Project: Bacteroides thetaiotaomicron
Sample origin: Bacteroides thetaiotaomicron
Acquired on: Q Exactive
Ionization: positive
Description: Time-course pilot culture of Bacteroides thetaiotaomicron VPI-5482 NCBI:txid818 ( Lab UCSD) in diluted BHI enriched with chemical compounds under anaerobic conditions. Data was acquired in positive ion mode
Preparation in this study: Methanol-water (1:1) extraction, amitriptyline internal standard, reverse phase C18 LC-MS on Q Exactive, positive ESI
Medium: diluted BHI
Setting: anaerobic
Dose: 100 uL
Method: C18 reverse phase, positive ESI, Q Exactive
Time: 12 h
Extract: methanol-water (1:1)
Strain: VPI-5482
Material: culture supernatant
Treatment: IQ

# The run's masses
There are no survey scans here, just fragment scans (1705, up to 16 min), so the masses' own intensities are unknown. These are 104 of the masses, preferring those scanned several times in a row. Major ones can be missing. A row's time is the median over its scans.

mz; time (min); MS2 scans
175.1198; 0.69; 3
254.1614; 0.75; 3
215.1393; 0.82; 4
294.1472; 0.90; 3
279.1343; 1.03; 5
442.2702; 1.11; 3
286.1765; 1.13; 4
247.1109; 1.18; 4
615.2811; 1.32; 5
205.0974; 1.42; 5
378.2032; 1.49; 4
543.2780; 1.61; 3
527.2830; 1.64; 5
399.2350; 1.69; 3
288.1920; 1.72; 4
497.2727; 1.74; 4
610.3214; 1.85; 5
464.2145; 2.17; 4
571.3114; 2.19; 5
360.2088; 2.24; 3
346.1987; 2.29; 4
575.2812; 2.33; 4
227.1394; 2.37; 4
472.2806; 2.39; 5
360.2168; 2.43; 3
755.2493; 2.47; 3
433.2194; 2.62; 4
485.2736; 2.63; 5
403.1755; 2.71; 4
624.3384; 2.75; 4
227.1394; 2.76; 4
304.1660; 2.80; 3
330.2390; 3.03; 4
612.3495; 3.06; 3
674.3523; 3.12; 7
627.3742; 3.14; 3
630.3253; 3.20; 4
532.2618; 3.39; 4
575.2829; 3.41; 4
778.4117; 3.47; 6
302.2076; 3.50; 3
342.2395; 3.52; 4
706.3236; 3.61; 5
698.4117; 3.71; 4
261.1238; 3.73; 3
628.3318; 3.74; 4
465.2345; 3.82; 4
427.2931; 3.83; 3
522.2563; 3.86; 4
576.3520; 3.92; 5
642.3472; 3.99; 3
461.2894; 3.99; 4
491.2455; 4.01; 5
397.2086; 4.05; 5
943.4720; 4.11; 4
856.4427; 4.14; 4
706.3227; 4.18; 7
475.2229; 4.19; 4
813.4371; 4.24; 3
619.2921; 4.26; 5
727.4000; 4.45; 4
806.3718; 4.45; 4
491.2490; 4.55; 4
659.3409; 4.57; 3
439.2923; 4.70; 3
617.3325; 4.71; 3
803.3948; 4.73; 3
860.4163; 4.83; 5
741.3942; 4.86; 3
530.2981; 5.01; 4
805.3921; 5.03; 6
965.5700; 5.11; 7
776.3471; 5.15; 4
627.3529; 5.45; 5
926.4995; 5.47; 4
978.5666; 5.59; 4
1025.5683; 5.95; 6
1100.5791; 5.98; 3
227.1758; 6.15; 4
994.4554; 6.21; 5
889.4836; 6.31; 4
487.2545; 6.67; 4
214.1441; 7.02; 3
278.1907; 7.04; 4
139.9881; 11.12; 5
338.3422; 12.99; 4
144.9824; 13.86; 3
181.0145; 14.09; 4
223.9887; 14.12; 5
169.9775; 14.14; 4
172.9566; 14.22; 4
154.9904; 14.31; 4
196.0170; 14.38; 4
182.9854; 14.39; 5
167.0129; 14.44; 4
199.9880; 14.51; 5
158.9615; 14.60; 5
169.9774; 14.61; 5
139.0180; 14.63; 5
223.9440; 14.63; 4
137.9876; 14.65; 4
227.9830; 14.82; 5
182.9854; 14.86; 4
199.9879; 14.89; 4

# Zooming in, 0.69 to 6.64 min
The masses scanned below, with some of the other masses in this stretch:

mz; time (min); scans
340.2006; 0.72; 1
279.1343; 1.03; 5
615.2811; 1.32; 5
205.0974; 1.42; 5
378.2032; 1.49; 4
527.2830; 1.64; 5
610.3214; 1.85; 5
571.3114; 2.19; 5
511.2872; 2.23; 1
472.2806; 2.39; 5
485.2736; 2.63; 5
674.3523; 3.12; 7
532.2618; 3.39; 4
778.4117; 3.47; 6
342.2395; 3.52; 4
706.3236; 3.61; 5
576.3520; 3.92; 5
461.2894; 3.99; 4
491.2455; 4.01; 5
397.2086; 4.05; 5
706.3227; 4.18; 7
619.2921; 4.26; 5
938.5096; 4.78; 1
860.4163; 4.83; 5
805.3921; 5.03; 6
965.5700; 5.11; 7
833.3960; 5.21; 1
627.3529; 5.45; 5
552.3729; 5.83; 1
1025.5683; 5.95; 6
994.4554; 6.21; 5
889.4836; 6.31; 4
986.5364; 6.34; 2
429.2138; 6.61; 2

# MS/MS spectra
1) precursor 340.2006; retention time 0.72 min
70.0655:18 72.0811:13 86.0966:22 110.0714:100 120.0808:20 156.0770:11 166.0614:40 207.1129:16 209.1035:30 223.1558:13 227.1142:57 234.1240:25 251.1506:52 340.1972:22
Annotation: Small ions: 156.0770 C6H10N3O2+, 120.0808 C8H10N+, 110.0714 C5H8N3+, 86.0966 C5H12N+, 72.0811 C4H10N+, 70.0655 C4H8N+. Often a marker: 120.0808 (phenylalanine immonium), 110.0714 (histidine immonium), 86.0966 (leucine or isoleucine immonium); isomers are possible. Formula: undetermined. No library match.

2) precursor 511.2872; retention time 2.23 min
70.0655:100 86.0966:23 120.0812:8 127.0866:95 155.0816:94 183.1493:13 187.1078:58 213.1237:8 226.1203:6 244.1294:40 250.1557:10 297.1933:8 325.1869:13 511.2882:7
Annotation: Ion formula probably C23H39N6O7+.
Structure candidates for C23H38N6O7 [M+H]+, most likely first:
CC(C)CC(NC(=O)C1CCCN1C(=O)CN)C(=O)NCC(=O)N1CCCC1C(=O)NC(C)C(=O)O (in silico) (0.10)
none of these (0.90)
Peaks:
511.2882 C23H39N6O7+ (precursor)
325.1869 C15H25N4O4+
297.1933 C14H25N4O3+
250.1557 C13H20N3O2+
244.1294 C10H18N3O4+
213.1237 C10H17N2O3+
187.1078 C8H15N2O3+
183.1493 C10H19N2O+
155.0816 C7H11N2O2+
127.0866 C6H11N2O+
120.0812 C8H10N+
86.0966 C5H12N+
70.0655 C4H8N+

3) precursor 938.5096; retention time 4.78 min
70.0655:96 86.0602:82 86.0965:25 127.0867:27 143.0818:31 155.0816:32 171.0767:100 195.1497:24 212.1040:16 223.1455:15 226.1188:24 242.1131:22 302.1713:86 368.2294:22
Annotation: Small ions: 171.0767 C7H11N2O3+, 155.0816 C7H11N2O2+, 143.0818 C6H11N2O2+, 127.0867 C6H11N2O+, 86.0965 C5H12N+, 86.0602 C4H8NO+, 70.0655 C4H8N+. Often a marker: 86.0965 (leucine or isoleucine immonium), 70.0655 (proline immonium); isomers are possible. Formula: undetermined. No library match.

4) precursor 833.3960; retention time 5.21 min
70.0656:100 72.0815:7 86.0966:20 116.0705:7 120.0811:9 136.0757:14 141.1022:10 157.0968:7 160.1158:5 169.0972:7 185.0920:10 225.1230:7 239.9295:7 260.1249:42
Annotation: Small ions: 169.0972 C8H13N2O2+, 141.1022 C7H13N2O+, 136.0757 C8H10NO+, 120.0811 C8H10N+, 116.0705 C5H10NO2+, 86.0966 C5H12N+, 70.0656 C4H8N+. Often a marker: 86.0966 (leucine or isoleucine immonium), 70.0656 (proline immonium); isomers are possible. Formula: undetermined. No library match.

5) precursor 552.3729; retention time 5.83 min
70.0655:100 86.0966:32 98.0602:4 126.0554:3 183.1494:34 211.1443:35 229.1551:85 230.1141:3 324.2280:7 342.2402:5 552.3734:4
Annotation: Small ions: 86.0966 C5H12N+, 70.0655 C4H8N+. Often a marker: 86.0966 (leucine or isoleucine immonium), 70.0655 (proline immonium); isomers are possible. Formula: undetermined. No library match.

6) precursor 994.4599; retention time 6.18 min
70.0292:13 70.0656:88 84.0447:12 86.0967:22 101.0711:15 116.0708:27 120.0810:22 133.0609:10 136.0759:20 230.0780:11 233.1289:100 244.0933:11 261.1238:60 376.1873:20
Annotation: Small ions: 136.0759 C8H10NO+, 120.0810 C8H10N+, 116.0708 C5H10NO2+, 101.0711 C4H9N2O+, 86.0967 C5H12N+, 84.0447 C4H6NO+, 70.0656 C4H8N+, 70.0292 C3H4NO+. Often a marker: 136.0759 (tyrosine immonium), 120.0810 (phenylalanine immonium), 70.0656 (proline immonium); isomers are possible. Formula: undetermined. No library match.

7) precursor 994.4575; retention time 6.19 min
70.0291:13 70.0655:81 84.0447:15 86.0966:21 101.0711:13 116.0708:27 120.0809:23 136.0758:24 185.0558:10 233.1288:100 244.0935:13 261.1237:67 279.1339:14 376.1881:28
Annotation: Small ions: 136.0758 C8H10NO+, 120.0809 C8H10N+, 116.0708 C5H10NO2+, 101.0711 C4H9N2O+, 86.0966 C5H12N+, 84.0447 C4H6NO+, 70.0655 C4H8N+, 70.0291 C3H4NO+. Often a marker: 136.0758 (tyrosine immonium), 120.0809 (phenylalanine immonium), 84.0447 (glutamate or glutamine fragment); isomers are possible. Formula: undetermined. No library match.

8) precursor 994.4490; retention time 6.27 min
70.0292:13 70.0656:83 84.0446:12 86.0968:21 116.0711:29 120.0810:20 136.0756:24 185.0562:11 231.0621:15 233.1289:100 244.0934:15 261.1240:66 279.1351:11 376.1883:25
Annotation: Small ions: 136.0756 C8H10NO+, 120.0810 C8H10N+, 116.0711 C5H10NO2+, 86.0968 C5H12N+, 84.0446 C4H6NO+, 70.0656 C4H8N+, 70.0292 C3H4NO+. Often a marker: 136.0756 (tyrosine immonium), 120.0810 (phenylalanine immonium), 86.0968 (leucine or isoleucine immonium); isomers are possible. Formula: undetermined. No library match.

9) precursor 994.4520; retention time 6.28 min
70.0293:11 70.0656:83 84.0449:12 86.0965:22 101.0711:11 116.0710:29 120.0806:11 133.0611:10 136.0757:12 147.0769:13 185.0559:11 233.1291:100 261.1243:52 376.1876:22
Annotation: Small ions: 147.0769 C5H11N2O3+, 136.0757 C8H10NO+, 120.0806 C8H10N+, 116.0710 C5H10NO2+, 101.0711 C4H9N2O+, 86.0965 C5H12N+, 84.0449 C4H6NO+, 70.0656 C4H8N+, 70.0293 C3H4NO+. Often a marker: 86.0965 (leucine or isoleucine immonium), 70.0656 (proline immonium); isomers are possible. Formula: undetermined. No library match.

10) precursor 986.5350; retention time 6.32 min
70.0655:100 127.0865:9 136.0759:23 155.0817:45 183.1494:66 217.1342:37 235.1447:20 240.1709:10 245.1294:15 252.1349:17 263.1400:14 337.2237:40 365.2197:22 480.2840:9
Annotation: [M+H]+ of C51H71N9O11; a weak lead is CCC(C)C(NC(=O)C1CCCN1C(=O)CNC(=O)C1CCCN1C(=O)C(Cc1ccccc1)NC(=O)C1CCCN1C(=O)C(Cc1ccc(O)cc1)NC(=O)C(N)C(C)C)C(=O)N1CCCC1C(=O)O or something close to it.
Structure candidates for C51H71N9O11 [M+H]+, most likely first:
CCC(C)C(NC(=O)C1CCCN1C(=O)CNC(=O)C1CCCN1C(=O)C(Cc1ccccc1)NC(=O)C1CCCN1C(=O)C(Cc1ccc(O)cc1)NC(=O)C(N)C(C)C)C(=O)N1CCCC1C(=O)O (0.35)
none of these (0.65)
Peaks:
263.1400 C14H19N2O3+
252.1349 C12H18N3O3+
245.1294 C14H17N2O2+
240.1709 C12H22N3O2+
235.1447 C13H19N2O2+
217.1342 C13H17N2O+
183.1494 C10H19N2O+
155.0817 C7H11N2O2+
136.0759 C8H10NO+
127.0865 C6H11N2O+
70.0655 C4H8N+

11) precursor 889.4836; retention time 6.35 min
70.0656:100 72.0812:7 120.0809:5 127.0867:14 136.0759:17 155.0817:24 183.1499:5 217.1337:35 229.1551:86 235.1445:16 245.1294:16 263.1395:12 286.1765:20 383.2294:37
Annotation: [M+H]+ of C46H64N8O10; a weak lead is CCC(C)C(NC(=O)C1CCCN1C(=O)CNC(=O)C1CCCN1C(=O)C(Cc1ccccc1)NC(=O)C1CCCN1C(=O)C(Cc1ccc(O)cc1)NC(=O)C(N)C(C)C)C(=O)O or something close to it. Class: Carboxylic acids and derivatives.
Structure candidates for C46H64N8O10 [M+H]+, most likely first:
CCC(C)C(NC(=O)C1CCCN1C(=O)CNC(=O)C1CCCN1C(=O)C(Cc1ccccc1)NC(=O)C1CCCN1C(=O)C(Cc1ccc(O)cc1)NC(=O)C(N)C(C)C)C(=O)O (0.23)
CCC(C)C(NC(=O)C1CCCN1C(=O)CNC(=O)C1CCCN1C(=O)C(Cc1ccccc1)NC(=O)C1CCCN1C(=O)C(NC(=O)C(N)Cc1ccc(O)cc1)C(C)C)C(=O)O (in silico) (0.03)
none of these (0.74)
Peaks:
286.1765 C13H24N3O4+
263.1395 C14H19N2O3+
245.1294 C14H17N2O2+
235.1445 C13H19N2O2+
229.1551 C11H21N2O3+
217.1337 C13H17N2O+
183.1499 C10H19N2O+
155.0817 C7H11N2O2+
136.0759 C8H10NO+
127.0867 C6H11N2O+
120.0809 C8H10N+
72.0812 C4H10N+
70.0656 C4H8N+

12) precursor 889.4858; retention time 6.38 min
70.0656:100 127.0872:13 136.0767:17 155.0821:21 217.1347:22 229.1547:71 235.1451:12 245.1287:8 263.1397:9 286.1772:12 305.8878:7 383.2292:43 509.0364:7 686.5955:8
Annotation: [M+H]+ of C46H64N8O10; a weak lead is CCC(C)C(NC(=O)C1CCCN1C(=O)CNC(=O)C1CCCN1C(=O)C(Cc1ccccc1)NC(=O)C1CCCN1C(=O)C(Cc1ccc(O)cc1)NC(=O)C(N)C(C)C)C(=O)O or something close to it. Class: Carboxylic acids and derivatives. A better scan would help confirm this.
Structure candidates for C46H64N8O10 [M+H]+, most likely first:
CCC(C)C(NC(=O)C1CCCN1C(=O)CNC(=O)C1CCCN1C(=O)C(Cc1ccccc1)NC(=O)C1CCCN1C(=O)C(Cc1ccc(O)cc1)NC(=O)C(N)C(C)C)C(=O)O (0.21)
none of these (0.79)
Peaks:
263.1397 C14H19N2O3+
245.1287 C14H17N2O2+
235.1451 C13H19N2O2+
229.1547 C11H21N2O3+
217.1347 C13H17N2O+
155.0821 C7H11N2O2+
136.0767 C8H10NO+
127.0872 C6H11N2O+
70.0656 C4H8N+

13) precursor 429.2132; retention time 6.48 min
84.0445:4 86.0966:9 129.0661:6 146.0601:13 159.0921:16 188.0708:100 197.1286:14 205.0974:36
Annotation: Ion C22H29N4O5+, likely [M+H]+ of C22H28N4O5; structure open.
Structure candidates for C22H28N4O5 [M+H]+, most likely first:
CCC(C)C(NC(=O)C1CCC(=O)N1)C(=O)NC(Cc1c[nH]c2ccccc12)C(=O)O (in silico) (0.14)
none of these (0.86)
Peaks:
205.0974 C11H13N2O2+
197.1286 C10H17N2O2+
188.0708 C11H10NO2+
159.0921 C10H11N2+
146.0601 C9H8NO+
129.0661 C5H9N2O2+
86.0966 C5H12N+

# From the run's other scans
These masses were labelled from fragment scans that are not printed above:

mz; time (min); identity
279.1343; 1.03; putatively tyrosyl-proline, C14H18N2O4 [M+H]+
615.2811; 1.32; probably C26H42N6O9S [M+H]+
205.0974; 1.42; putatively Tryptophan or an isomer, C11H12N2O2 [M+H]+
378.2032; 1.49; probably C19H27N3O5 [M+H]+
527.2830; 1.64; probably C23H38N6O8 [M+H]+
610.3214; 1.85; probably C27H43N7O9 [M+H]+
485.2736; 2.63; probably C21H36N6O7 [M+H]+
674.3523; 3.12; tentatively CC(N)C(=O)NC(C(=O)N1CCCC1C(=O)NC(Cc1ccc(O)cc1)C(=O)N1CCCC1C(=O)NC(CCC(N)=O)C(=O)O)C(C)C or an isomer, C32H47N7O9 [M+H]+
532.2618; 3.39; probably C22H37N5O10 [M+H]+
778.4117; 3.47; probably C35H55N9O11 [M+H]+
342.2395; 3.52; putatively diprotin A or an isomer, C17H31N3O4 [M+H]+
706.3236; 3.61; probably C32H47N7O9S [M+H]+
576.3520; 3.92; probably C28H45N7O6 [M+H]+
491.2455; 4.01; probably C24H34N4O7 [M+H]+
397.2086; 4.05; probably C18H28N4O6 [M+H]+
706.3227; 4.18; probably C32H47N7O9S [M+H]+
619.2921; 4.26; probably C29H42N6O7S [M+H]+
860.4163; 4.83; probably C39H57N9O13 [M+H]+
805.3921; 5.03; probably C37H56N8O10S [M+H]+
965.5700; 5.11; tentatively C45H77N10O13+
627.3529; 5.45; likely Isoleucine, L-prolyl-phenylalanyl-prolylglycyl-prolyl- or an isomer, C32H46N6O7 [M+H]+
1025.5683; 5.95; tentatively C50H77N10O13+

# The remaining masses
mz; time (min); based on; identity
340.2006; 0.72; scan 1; unassigned
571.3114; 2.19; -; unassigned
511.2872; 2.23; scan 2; tentatively C23H39N6O7+
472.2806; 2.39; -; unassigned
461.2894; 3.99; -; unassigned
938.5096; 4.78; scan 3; unassigned
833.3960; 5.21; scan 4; unassigned
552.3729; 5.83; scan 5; unassigned
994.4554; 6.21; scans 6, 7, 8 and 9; unassigned
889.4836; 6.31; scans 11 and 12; tentatively CCC(C)C(NC(=O)C1CCCN1C(=O)CNC(=O)C1CCCN1C(=O)C(Cc1ccccc1)NC(=O)C1CCCN1C(=O)C(Cc1ccc(O)cc1)NC(=O)C(N)C(C)C)C(=O)O or an isomer, C46H64N8O10 [M+H]+
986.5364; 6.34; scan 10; tentatively CCC(C)C(NC(=O)C1CCCN1C(=O)CNC(=O)C1CCCN1C(=O)C(Cc1ccccc1)NC(=O)C1CCCN1C(=O)C(Cc1ccc(O)cc1)NC(=O)C(N)C(C)C)C(=O)N1CCCC1C(=O)O or an isomer, C51H71N9O11 [M+H]+
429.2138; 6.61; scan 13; probably C22H28N4O5 [M+H]+